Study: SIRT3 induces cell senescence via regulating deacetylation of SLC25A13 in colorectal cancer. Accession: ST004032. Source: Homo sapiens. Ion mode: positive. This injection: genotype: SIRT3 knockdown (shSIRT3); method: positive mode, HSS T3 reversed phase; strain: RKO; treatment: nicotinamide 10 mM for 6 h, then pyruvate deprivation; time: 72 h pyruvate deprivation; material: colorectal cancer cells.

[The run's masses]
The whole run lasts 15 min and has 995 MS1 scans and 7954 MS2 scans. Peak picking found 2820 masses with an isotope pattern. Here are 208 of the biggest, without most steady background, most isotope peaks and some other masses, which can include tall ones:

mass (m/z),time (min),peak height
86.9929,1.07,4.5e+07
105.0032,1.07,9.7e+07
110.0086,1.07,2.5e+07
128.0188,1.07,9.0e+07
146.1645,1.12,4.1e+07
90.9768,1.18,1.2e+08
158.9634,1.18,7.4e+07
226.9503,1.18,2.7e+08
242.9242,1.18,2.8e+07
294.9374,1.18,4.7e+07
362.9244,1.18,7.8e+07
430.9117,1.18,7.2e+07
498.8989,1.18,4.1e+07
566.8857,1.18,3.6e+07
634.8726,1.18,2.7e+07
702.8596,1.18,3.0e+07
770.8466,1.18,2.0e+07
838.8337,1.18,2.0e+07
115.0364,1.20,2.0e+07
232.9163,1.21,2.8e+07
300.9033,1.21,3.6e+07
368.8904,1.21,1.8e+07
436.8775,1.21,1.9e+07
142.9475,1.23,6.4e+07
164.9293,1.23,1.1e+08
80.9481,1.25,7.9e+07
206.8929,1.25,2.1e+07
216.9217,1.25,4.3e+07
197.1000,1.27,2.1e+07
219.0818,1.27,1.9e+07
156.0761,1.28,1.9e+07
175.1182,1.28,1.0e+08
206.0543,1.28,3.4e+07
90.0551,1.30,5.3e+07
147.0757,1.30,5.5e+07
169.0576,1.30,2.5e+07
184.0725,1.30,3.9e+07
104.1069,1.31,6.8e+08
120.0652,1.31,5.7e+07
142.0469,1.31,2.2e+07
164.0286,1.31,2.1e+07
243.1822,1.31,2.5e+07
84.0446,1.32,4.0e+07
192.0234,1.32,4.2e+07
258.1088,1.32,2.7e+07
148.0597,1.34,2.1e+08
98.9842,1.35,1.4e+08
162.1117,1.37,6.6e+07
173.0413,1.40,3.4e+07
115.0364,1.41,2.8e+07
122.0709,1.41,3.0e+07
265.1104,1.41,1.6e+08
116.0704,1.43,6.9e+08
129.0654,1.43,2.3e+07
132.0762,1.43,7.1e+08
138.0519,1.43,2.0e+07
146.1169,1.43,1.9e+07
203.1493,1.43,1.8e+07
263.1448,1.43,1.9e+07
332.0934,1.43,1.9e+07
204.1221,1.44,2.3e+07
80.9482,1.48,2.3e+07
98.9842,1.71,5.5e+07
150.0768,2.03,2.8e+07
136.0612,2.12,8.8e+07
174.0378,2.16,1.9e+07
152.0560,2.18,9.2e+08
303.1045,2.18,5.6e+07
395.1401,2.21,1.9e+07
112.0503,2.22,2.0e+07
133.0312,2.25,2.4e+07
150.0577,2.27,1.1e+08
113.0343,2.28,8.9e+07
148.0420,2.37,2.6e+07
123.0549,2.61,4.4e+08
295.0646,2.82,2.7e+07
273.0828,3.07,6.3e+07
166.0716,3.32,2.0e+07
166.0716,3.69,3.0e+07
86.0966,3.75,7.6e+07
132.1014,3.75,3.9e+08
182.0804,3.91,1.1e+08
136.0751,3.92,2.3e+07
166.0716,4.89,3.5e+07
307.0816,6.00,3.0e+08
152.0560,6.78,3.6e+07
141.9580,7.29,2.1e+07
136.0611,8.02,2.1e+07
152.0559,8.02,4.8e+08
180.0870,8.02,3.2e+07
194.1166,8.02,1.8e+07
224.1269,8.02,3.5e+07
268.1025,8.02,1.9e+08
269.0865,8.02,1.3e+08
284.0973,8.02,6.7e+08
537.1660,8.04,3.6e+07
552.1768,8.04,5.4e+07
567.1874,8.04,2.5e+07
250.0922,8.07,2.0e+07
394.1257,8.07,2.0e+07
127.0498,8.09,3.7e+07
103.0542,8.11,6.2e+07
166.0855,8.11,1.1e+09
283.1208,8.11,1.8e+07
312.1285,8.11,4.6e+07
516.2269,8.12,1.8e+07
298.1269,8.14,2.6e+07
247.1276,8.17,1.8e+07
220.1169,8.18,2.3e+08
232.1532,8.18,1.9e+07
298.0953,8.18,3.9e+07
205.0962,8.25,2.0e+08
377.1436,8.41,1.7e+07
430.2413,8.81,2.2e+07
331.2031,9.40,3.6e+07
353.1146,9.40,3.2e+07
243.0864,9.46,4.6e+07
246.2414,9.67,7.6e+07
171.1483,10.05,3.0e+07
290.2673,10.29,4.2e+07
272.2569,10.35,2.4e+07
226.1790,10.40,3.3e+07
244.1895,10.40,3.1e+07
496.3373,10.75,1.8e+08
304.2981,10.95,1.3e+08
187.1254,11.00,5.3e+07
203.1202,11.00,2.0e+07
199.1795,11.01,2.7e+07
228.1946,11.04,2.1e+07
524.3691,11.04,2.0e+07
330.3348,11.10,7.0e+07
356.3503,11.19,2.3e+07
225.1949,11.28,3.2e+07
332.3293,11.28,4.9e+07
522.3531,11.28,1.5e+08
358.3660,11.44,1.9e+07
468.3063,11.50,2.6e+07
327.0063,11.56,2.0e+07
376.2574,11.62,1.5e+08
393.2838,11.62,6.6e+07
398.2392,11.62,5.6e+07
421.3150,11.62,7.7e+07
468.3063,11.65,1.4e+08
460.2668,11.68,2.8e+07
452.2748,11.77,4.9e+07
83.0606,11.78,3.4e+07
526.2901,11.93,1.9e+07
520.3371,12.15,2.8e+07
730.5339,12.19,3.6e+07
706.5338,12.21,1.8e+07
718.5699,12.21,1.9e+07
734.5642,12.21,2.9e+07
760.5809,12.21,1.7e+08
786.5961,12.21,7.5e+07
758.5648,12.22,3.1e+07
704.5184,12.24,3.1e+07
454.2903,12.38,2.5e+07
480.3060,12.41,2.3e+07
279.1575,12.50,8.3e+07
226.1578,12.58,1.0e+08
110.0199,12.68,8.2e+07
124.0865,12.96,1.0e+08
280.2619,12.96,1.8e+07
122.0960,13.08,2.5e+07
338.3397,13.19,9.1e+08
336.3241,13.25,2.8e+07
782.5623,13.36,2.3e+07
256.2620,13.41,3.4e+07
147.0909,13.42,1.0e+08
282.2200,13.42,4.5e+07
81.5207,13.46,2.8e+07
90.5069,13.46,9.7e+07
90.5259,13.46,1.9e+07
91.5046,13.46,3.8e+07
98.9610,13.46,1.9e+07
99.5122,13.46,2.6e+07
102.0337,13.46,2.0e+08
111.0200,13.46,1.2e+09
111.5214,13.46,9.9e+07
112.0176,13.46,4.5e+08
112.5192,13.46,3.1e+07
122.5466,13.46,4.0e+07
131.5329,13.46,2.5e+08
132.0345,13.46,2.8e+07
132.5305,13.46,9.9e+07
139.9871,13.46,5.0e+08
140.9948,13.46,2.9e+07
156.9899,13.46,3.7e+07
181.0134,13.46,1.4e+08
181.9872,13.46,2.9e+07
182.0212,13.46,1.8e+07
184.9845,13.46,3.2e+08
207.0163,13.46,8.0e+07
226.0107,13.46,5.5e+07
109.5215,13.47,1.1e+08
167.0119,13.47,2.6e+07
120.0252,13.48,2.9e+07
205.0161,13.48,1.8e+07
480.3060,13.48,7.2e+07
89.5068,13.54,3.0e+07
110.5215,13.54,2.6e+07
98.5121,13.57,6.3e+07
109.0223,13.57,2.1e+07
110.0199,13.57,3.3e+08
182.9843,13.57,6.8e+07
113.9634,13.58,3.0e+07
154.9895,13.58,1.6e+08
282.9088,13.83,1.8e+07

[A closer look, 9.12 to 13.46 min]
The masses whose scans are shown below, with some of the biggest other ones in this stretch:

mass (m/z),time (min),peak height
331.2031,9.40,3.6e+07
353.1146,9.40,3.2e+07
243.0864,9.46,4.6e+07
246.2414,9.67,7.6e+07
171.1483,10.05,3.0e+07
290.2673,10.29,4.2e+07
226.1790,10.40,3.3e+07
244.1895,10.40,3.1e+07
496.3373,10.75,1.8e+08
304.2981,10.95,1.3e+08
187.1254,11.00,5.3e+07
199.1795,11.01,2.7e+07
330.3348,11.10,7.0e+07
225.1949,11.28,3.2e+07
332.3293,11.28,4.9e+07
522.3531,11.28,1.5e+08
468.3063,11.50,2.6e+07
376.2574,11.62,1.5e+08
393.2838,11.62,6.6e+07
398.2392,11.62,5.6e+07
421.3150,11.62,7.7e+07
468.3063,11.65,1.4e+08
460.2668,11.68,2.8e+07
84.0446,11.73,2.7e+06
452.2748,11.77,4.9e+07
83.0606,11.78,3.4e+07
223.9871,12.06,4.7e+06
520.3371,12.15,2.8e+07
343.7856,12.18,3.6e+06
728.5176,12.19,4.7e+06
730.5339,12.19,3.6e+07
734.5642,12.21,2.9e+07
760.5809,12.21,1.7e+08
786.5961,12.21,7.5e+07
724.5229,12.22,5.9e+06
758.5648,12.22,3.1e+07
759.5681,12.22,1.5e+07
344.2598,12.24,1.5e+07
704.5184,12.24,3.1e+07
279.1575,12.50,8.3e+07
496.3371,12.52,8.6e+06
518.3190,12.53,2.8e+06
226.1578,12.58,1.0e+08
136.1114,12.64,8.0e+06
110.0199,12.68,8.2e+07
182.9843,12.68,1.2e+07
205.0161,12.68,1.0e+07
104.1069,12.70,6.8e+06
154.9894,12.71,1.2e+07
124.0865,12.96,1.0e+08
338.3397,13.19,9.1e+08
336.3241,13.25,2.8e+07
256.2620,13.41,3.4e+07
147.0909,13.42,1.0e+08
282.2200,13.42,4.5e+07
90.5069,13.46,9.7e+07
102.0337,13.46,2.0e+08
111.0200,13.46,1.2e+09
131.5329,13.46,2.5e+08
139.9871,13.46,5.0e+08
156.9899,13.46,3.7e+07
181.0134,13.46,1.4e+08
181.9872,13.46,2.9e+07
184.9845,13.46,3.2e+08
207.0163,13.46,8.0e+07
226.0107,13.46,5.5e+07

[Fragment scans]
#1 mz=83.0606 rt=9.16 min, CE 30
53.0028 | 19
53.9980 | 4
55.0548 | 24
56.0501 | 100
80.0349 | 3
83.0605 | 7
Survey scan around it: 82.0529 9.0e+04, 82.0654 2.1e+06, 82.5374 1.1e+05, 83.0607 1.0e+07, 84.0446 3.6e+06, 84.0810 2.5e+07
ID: Ion C4H7N2+, likely [M+H]+ of C4H6N2; structure open. Estimated probability 0.73.
Candidates for C4H6N2 [M+H]+, with the chance of each:
  0.23 Fomepizole, Cc1cn[nH]c1
  0.06 4-methylimidazole, Cc1cnc[nH]1
  0.05 1-Methylimidazole, Cn1ccnc1
  0.04 2-Methylimidazole, Cc1ncc[nH]1
  0.62 something else
Fragment ions:
  56.0501 C3H6N+
  83.0605 C4H7N2+ precursor

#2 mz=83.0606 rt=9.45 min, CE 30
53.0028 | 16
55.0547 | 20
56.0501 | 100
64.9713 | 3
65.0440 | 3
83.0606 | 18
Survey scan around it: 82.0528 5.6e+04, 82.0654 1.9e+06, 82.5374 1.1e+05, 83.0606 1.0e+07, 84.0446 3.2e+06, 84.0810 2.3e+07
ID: Ion C4H7N2+, likely [M+H]+ of C4H6N2; structure open. Estimated probability 0.73.
Candidates for C4H6N2 [M+H]+, with the chance of each:
  0.23 Fomepizole, Cc1cn[nH]c1
  0.06 4-methylimidazole, Cc1cnc[nH]1
  0.05 1-Methylimidazole, Cn1ccnc1
  0.04 2-Methylimidazole, Cc1ncc[nH]1
  0.62 something else
Fragment ions:
  56.0501 C3H6N+
  83.0606 C4H7N2+ precursor

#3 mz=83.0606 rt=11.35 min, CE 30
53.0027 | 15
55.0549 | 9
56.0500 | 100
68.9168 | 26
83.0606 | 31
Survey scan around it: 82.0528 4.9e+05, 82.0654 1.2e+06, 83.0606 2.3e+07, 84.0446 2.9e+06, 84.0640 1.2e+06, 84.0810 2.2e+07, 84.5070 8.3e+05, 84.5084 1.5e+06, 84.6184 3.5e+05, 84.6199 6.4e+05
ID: Ion C4H7N2+, likely [M+H]+ of C4H6N2; structure open. Estimated probability 0.72.
Candidates for C4H6N2 [M+H]+, with the chance of each:
  0.23 Fomepizole, Cc1cn[nH]c1
  0.06 4-methylimidazole, Cc1cnc[nH]1
  0.05 1-Methylimidazole, Cn1ccnc1
  0.04 2-Methylimidazole, Cc1ncc[nH]1
  0.62 something else
Fragment ions:
  56.0500 C3H6N+
  83.0606 C4H7N2+ precursor

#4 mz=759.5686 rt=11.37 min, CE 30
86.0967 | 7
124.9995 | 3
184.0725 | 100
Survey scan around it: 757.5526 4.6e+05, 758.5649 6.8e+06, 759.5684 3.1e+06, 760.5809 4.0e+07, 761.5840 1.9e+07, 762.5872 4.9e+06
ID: Tentatively the lipid PC 34:2 (C42H80NO8P, [M+H]+). What was isolated is the M+1 isotope of that ion. Estimated probability 0.50.

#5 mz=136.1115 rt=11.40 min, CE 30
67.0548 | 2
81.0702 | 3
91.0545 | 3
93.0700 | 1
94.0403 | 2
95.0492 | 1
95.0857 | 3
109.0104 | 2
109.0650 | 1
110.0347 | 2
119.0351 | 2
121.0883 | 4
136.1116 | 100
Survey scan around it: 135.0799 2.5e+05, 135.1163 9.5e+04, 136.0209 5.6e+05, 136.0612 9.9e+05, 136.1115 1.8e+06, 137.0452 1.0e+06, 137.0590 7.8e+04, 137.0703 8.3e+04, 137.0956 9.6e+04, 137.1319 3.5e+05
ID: Ion formula probably C9H14N+. Estimated probability 0.84.
Fragment ions:
  67.0548 C5H7+
  81.0702 C6H9+
  91.0545 C7H7+
  93.0700 C7H9+
  95.0857 C7H11+
  121.0883 C8H11N+•
  136.1116 C9H14N+ precursor

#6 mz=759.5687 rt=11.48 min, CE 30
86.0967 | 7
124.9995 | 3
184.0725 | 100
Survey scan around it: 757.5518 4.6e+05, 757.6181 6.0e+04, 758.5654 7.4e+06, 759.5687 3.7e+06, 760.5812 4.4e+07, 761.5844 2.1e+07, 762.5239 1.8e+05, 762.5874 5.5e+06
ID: Tentatively the lipid PC 34:2 (C42H80NO8P, [M+H]+). What was isolated is the M+1 isotope of that ion. Estimated probability 0.50.

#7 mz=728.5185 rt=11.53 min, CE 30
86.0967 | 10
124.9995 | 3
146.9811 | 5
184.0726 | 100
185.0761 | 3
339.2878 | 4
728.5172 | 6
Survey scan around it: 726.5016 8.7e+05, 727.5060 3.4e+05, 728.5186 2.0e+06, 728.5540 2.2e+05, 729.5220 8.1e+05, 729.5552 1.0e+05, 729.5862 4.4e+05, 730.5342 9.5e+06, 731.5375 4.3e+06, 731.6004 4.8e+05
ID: Ion formula probably C38H76NNaO8P+. Estimated probability 0.87.
Fragment ions:
  86.0967 C5H12N+
  146.9811 C2H5NaO4P+
  339.2878 C21H39O3+
  728.5172 C38H76NNaO8P+ precursor

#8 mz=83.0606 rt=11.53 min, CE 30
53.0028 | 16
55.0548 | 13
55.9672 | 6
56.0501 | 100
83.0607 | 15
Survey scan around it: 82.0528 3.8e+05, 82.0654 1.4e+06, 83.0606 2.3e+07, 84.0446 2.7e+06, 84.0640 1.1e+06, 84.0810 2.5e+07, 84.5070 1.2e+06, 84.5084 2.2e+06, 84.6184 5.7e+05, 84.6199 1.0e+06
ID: Ion C4H7N2+, likely [M+H]+ of C4H6N2; structure open. Estimated probability 0.73.
Candidates for C4H6N2 [M+H]+, with the chance of each:
  0.23 Fomepizole, Cc1cn[nH]c1
  0.06 4-methylimidazole, Cc1cnc[nH]1
  0.05 1-Methylimidazole, Cn1ccnc1
  0.04 2-Methylimidazole, Cc1ncc[nH]1
  0.62 something else
Fragment ions:
  56.0501 C3H6N+
  83.0607 C4H7N2+ precursor

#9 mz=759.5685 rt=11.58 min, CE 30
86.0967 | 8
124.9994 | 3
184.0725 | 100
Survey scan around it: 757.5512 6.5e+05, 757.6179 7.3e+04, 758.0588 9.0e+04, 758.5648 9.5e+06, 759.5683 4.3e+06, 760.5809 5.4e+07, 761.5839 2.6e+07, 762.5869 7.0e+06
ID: Tentatively the lipid PC 34:2 (C42H80NO8P, [M+H]+). What was isolated is the M+1 isotope of that ion. Estimated probability 0.50.

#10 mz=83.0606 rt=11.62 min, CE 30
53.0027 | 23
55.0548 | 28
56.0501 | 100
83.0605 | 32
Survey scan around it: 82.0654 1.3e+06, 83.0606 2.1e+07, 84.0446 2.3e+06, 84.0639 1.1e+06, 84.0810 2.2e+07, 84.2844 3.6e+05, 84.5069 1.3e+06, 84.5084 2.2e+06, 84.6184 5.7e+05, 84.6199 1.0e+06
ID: Ion C4H7N2+, likely [M+H]+ of C4H6N2; structure open. Estimated probability 0.73.
Candidates for C4H6N2 [M+H]+, with the chance of each:
  0.23 Fomepizole, Cc1cn[nH]c1
  0.06 4-methylimidazole, Cc1cnc[nH]1
  0.05 1-Methylimidazole, Cn1ccnc1
  0.04 2-Methylimidazole, Cc1ncc[nH]1
  0.62 something else
Fragment ions:
  56.0501 C3H6N+
  83.0605 C4H7N2+ precursor

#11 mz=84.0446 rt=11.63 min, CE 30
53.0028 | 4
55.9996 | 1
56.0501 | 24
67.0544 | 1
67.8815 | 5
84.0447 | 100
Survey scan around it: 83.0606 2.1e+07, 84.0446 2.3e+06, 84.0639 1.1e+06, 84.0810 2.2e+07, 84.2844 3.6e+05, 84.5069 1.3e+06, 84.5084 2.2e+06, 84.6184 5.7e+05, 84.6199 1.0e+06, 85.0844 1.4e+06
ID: Losses from the precursor: CO to 56.0501. The spectrum may be mixed.

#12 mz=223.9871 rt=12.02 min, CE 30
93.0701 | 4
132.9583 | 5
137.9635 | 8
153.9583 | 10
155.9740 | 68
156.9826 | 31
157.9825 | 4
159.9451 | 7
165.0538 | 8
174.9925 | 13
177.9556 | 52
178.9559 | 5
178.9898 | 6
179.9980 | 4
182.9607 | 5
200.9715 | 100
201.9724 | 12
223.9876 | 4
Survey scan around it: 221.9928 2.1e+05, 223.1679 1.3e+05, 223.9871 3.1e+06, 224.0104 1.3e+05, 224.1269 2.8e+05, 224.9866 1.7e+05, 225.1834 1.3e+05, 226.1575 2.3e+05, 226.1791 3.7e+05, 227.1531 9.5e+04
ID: Reads as inorganic or metal-containing ion. Estimated probability 0.80.

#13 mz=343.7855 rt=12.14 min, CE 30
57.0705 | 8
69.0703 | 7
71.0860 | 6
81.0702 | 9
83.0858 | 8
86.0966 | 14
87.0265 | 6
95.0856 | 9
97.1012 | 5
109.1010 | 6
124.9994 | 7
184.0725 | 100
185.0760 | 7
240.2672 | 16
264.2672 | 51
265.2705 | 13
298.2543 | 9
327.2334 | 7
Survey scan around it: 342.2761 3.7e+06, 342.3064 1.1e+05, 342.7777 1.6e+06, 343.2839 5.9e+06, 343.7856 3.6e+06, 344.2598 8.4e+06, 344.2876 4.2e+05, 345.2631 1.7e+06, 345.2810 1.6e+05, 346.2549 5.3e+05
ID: Small ions: 109.1010 C8H13+, 95.0856 C7H11+, 86.0966 C5H12N+, 83.0858 C6H11+, 81.0702 C6H9+, 71.0860 C5H11+, 69.0703 C5H9+. The spectrum may be mixed.

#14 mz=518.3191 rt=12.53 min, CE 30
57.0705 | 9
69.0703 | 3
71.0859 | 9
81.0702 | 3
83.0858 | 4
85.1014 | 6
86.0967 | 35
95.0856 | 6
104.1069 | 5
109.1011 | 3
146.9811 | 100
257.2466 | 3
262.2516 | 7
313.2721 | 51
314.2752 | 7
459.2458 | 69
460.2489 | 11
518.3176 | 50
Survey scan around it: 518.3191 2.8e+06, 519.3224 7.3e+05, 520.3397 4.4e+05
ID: Small ions: 104.1069 C5H14NO+, 95.0856 C7H11+, 86.0967 C5H12N+, 85.1014 C6H13+, 71.0859 C5H11+. Often a marker: 86.0967 (leucine or isoleucine immonium); isomers are possible.

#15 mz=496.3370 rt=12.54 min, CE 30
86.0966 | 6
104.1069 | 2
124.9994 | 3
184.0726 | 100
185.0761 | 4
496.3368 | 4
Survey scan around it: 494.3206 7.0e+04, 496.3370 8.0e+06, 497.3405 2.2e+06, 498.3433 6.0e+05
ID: [M+H]+ of LPC 16:0, C24H50NO7P (rule-based lipid annotation). Branching and the place of the chain on the backbone are not determined.
Fragment ions:
  86.0966 C5H12N+
  184.0726 C5H15NO4P+
  496.3368 C24H51NO7P+ precursor

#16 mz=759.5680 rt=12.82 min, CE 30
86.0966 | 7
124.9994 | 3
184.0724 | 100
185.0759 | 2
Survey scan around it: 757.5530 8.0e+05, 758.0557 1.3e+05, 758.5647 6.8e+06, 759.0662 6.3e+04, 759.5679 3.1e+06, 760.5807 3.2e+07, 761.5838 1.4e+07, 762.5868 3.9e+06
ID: Tentatively the lipid PC 34:2 (C42H80NO8P, [M+H]+). What was isolated is the M+1 isotope of that ion. Estimated probability 0.50.

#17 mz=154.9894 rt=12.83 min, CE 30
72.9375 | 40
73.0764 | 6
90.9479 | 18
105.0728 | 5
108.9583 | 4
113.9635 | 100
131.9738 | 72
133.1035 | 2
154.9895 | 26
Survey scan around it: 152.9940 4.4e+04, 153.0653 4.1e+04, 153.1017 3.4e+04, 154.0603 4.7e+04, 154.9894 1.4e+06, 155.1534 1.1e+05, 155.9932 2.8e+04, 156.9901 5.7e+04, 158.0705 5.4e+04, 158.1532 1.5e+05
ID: Reads as inorganic or metal-containing ion. Estimated probability 0.80.

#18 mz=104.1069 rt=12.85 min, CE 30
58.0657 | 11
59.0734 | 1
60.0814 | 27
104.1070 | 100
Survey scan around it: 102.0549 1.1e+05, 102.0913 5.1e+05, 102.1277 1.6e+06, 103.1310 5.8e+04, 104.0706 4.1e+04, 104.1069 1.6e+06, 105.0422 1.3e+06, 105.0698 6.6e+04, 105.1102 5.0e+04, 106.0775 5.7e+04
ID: [M]+ of C5H14NO; a weak lead is Choline, C[N+](C)(C)CCO or something close to it. Estimated probability 0.62.
Candidates for C5H14NO [M]+, with the chance of each:
  0.47 Choline, C[N+](C)(C)CCO
  0.53 something else
Fragment ions:
  58.0657 C3H8N+
  60.0814 C3H10N+
  104.1070 C5H14NO+ precursor

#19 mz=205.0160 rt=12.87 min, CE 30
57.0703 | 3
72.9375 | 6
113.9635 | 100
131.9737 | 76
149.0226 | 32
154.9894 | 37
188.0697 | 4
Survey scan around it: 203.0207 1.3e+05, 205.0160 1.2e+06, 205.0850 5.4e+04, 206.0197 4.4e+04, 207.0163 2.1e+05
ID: Reads as inorganic or metal-containing ion. Estimated probability 0.80.

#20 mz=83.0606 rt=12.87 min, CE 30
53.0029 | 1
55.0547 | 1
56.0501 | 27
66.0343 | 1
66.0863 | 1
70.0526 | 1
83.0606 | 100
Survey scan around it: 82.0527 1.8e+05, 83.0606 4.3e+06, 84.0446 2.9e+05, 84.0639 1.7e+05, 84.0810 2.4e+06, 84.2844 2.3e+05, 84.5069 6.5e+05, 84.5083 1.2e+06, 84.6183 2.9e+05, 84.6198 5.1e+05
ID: Ion C4H7N2+, likely [M+H]+ of C4H6N2; structure open. Estimated probability 0.72.
Candidates for C4H6N2 [M+H]+, with the chance of each:
  0.23 Fomepizole, Cc1cn[nH]c1
  0.06 4-methylimidazole, Cc1cnc[nH]1
  0.05 1-Methylimidazole, Cn1ccnc1
  0.04 2-Methylimidazole, Cc1ncc[nH]1
  0.62 something else
Fragment ions:
  56.0501 C3H6N+
  66.0343 C4H4N+
  83.0606 C4H7N2+ precursor

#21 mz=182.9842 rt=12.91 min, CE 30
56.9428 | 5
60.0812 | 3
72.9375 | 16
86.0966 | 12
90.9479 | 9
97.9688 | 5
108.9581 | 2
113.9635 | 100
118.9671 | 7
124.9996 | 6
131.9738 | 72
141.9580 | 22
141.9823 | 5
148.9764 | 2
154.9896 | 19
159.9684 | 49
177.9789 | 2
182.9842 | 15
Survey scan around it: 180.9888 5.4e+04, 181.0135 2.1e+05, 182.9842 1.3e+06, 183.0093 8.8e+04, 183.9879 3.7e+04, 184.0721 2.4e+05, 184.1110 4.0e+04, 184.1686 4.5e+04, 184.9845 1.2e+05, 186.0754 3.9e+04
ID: Reads as inorganic or metal-containing ion. Estimated probability 0.80.

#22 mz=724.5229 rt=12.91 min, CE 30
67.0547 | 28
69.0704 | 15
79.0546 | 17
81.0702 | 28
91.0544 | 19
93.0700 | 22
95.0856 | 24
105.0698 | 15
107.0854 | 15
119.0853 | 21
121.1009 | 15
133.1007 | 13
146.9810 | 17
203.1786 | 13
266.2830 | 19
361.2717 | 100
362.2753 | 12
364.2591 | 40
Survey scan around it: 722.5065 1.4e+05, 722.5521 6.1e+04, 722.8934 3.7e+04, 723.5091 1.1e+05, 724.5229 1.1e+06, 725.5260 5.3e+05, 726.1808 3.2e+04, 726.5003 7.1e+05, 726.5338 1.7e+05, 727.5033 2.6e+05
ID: The ion is C41H75NO7P+. Estimated probability 1.00. Class: Glycerophospholipids.
Fragment ions:
  67.0547 C5H7+
  69.0704 C5H9+
  79.0546 C6H7+
  81.0702 C6H9+
  91.0544 C7H7+
  93.0700 C7H9+
  95.0856 C7H11+
  105.0698 C8H9+
  107.0854 C8H11+
  119.0853 C9H11+
  121.1009 C9H13+
  133.1007 C10H13+
  203.1786 C15H23+
  266.2830 C18H36N+
  364.2591 C22H36O4+•

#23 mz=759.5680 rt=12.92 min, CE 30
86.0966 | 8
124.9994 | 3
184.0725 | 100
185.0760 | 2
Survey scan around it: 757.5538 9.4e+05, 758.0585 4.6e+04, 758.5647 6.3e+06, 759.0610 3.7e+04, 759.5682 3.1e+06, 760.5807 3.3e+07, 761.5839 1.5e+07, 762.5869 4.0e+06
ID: Tentatively the lipid PC 34:2 (C42H80NO8P, [M+H]+). What was isolated is the M+1 isotope of that ion. Estimated probability 0.50.

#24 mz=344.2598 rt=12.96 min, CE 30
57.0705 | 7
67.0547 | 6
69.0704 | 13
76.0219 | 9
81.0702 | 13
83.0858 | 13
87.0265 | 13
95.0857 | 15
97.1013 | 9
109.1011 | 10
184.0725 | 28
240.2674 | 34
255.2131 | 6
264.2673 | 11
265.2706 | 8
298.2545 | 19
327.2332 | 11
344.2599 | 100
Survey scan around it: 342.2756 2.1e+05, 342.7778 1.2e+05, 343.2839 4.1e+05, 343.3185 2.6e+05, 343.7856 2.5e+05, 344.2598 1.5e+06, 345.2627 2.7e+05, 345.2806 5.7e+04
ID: Losses from the precursor: CH2O2 to 298.2545. Small ions: 109.1011 C8H13+, 97.1013 C7H13+, 95.0857 C7H11+, 83.0858 C6H11+, 81.0702 C6H9+, 69.0704 C5H9+.

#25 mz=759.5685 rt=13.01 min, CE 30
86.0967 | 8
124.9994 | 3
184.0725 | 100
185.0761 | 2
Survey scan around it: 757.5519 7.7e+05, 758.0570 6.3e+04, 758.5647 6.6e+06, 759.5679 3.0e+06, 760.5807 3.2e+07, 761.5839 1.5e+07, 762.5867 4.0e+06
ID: Tentatively the lipid PC 34:2 (C42H80NO8P, [M+H]+). What was isolated is the M+1 isotope of that ion. Estimated probability 0.50.

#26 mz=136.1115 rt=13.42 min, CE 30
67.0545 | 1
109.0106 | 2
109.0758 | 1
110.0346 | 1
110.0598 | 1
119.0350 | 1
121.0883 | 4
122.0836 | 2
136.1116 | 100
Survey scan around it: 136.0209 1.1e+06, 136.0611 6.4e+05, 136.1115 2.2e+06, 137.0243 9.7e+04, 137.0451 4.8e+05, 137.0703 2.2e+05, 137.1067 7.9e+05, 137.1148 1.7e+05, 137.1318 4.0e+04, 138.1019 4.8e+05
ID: The ion is C9H14N+.

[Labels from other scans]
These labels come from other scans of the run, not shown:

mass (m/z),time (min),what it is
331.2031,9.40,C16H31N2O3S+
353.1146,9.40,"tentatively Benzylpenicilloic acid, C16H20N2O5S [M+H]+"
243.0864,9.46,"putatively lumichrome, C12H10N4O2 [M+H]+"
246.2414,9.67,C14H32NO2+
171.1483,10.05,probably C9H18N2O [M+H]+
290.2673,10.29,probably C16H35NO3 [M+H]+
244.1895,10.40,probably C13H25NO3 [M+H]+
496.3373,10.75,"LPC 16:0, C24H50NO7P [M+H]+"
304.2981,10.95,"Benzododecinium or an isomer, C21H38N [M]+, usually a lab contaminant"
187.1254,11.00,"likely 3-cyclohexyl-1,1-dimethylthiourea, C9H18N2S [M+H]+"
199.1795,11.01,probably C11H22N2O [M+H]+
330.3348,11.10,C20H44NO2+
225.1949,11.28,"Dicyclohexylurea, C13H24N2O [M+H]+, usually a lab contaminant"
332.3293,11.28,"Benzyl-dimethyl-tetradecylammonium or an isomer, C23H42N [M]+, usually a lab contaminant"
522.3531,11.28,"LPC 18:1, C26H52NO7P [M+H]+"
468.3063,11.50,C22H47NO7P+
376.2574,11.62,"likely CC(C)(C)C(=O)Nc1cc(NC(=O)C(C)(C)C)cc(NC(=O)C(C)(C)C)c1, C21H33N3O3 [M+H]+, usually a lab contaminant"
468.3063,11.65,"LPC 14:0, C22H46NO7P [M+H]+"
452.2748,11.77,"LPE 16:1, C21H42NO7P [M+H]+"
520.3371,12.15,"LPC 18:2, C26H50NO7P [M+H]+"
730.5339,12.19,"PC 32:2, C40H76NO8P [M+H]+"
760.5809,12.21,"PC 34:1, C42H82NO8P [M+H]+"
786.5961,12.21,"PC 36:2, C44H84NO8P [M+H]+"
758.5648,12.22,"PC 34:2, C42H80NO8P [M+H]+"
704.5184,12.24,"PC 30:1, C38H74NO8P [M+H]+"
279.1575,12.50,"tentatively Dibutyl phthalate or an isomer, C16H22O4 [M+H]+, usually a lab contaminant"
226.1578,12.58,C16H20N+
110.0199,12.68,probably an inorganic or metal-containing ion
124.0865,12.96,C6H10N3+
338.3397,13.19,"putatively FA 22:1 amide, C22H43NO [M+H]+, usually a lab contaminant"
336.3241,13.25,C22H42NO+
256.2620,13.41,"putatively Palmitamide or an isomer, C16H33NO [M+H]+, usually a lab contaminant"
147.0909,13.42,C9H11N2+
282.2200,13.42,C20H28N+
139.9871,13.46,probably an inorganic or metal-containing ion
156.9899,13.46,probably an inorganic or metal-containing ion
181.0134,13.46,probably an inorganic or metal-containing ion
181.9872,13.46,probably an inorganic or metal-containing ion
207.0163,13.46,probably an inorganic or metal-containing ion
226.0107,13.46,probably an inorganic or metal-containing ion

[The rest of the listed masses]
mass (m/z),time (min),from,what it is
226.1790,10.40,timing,probably [M+H-H2O]+ of the molecule that gives 244.1895 (C13H25NO3)
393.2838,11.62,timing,"probably [M+NH4]+ of the molecule that gives 376.2574 (C21H33N3O3), usually a lab contaminant"
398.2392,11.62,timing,"probably [M+Na]+ of the molecule that gives 376.2574 (C21H33N3O3), usually a lab contaminant"
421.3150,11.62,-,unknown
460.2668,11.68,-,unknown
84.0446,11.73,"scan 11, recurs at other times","unknown (perhaps background, or a peak's tail)"
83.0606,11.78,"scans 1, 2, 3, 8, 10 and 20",probably C4H6N2 [M+H]+
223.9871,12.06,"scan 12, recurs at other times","probably an inorganic or metal-containing ion (perhaps background, or a peak's tail)"
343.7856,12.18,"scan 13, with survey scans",probably an isotope peak of 343.2839
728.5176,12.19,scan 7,tentatively C38H76NNaO8P+
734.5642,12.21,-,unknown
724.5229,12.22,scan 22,C41H75NO7P+
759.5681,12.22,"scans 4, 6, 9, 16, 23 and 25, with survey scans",probably an isotope peak of 758.5648
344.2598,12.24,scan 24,unknown
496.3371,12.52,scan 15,"LPC 16:0, C24H50NO7P [M+H]+"
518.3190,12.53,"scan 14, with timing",probably [M+Na]+ of the molecule that gives 496.3371 (LPC 16:0)
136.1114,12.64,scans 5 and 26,tentatively C9H14N+
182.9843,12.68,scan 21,probably an inorganic or metal-containing ion
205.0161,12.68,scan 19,probably an inorganic or metal-containing ion
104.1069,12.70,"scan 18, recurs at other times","tentatively Choline or an isomer, C5H14NO [M]+ (perhaps background, or a peak's tail)"
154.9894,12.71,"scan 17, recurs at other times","probably an inorganic or metal-containing ion (perhaps background, or a peak's tail)"
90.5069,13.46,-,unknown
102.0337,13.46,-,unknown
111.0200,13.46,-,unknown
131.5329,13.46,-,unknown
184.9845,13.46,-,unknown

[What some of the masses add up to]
- At 10.40 min, 2 masses probably come from one molecule, C13H25NO3: 244.1895 [M+H]+ and 226.1790 [M+H-H2O]+.
- At 11.62 min, 3 masses probably come from one molecule, likely CC(C)(C)C(=O)Nc1cc(NC(=O)C(C)(C)C)cc(NC(=O)C(C)(C)C)c1 (C21H33N3O3), usually a lab contaminant: 376.2574 [M+H]+, 398.2392 [M+Na]+ and 393.2838 [M+NH4]+.
- At 12.52 min, 2 masses probably come from one molecule, LPC 16:0 (C24H50NO7P): 496.3371 [M+H]+ and 518.3190 [M+Na]+.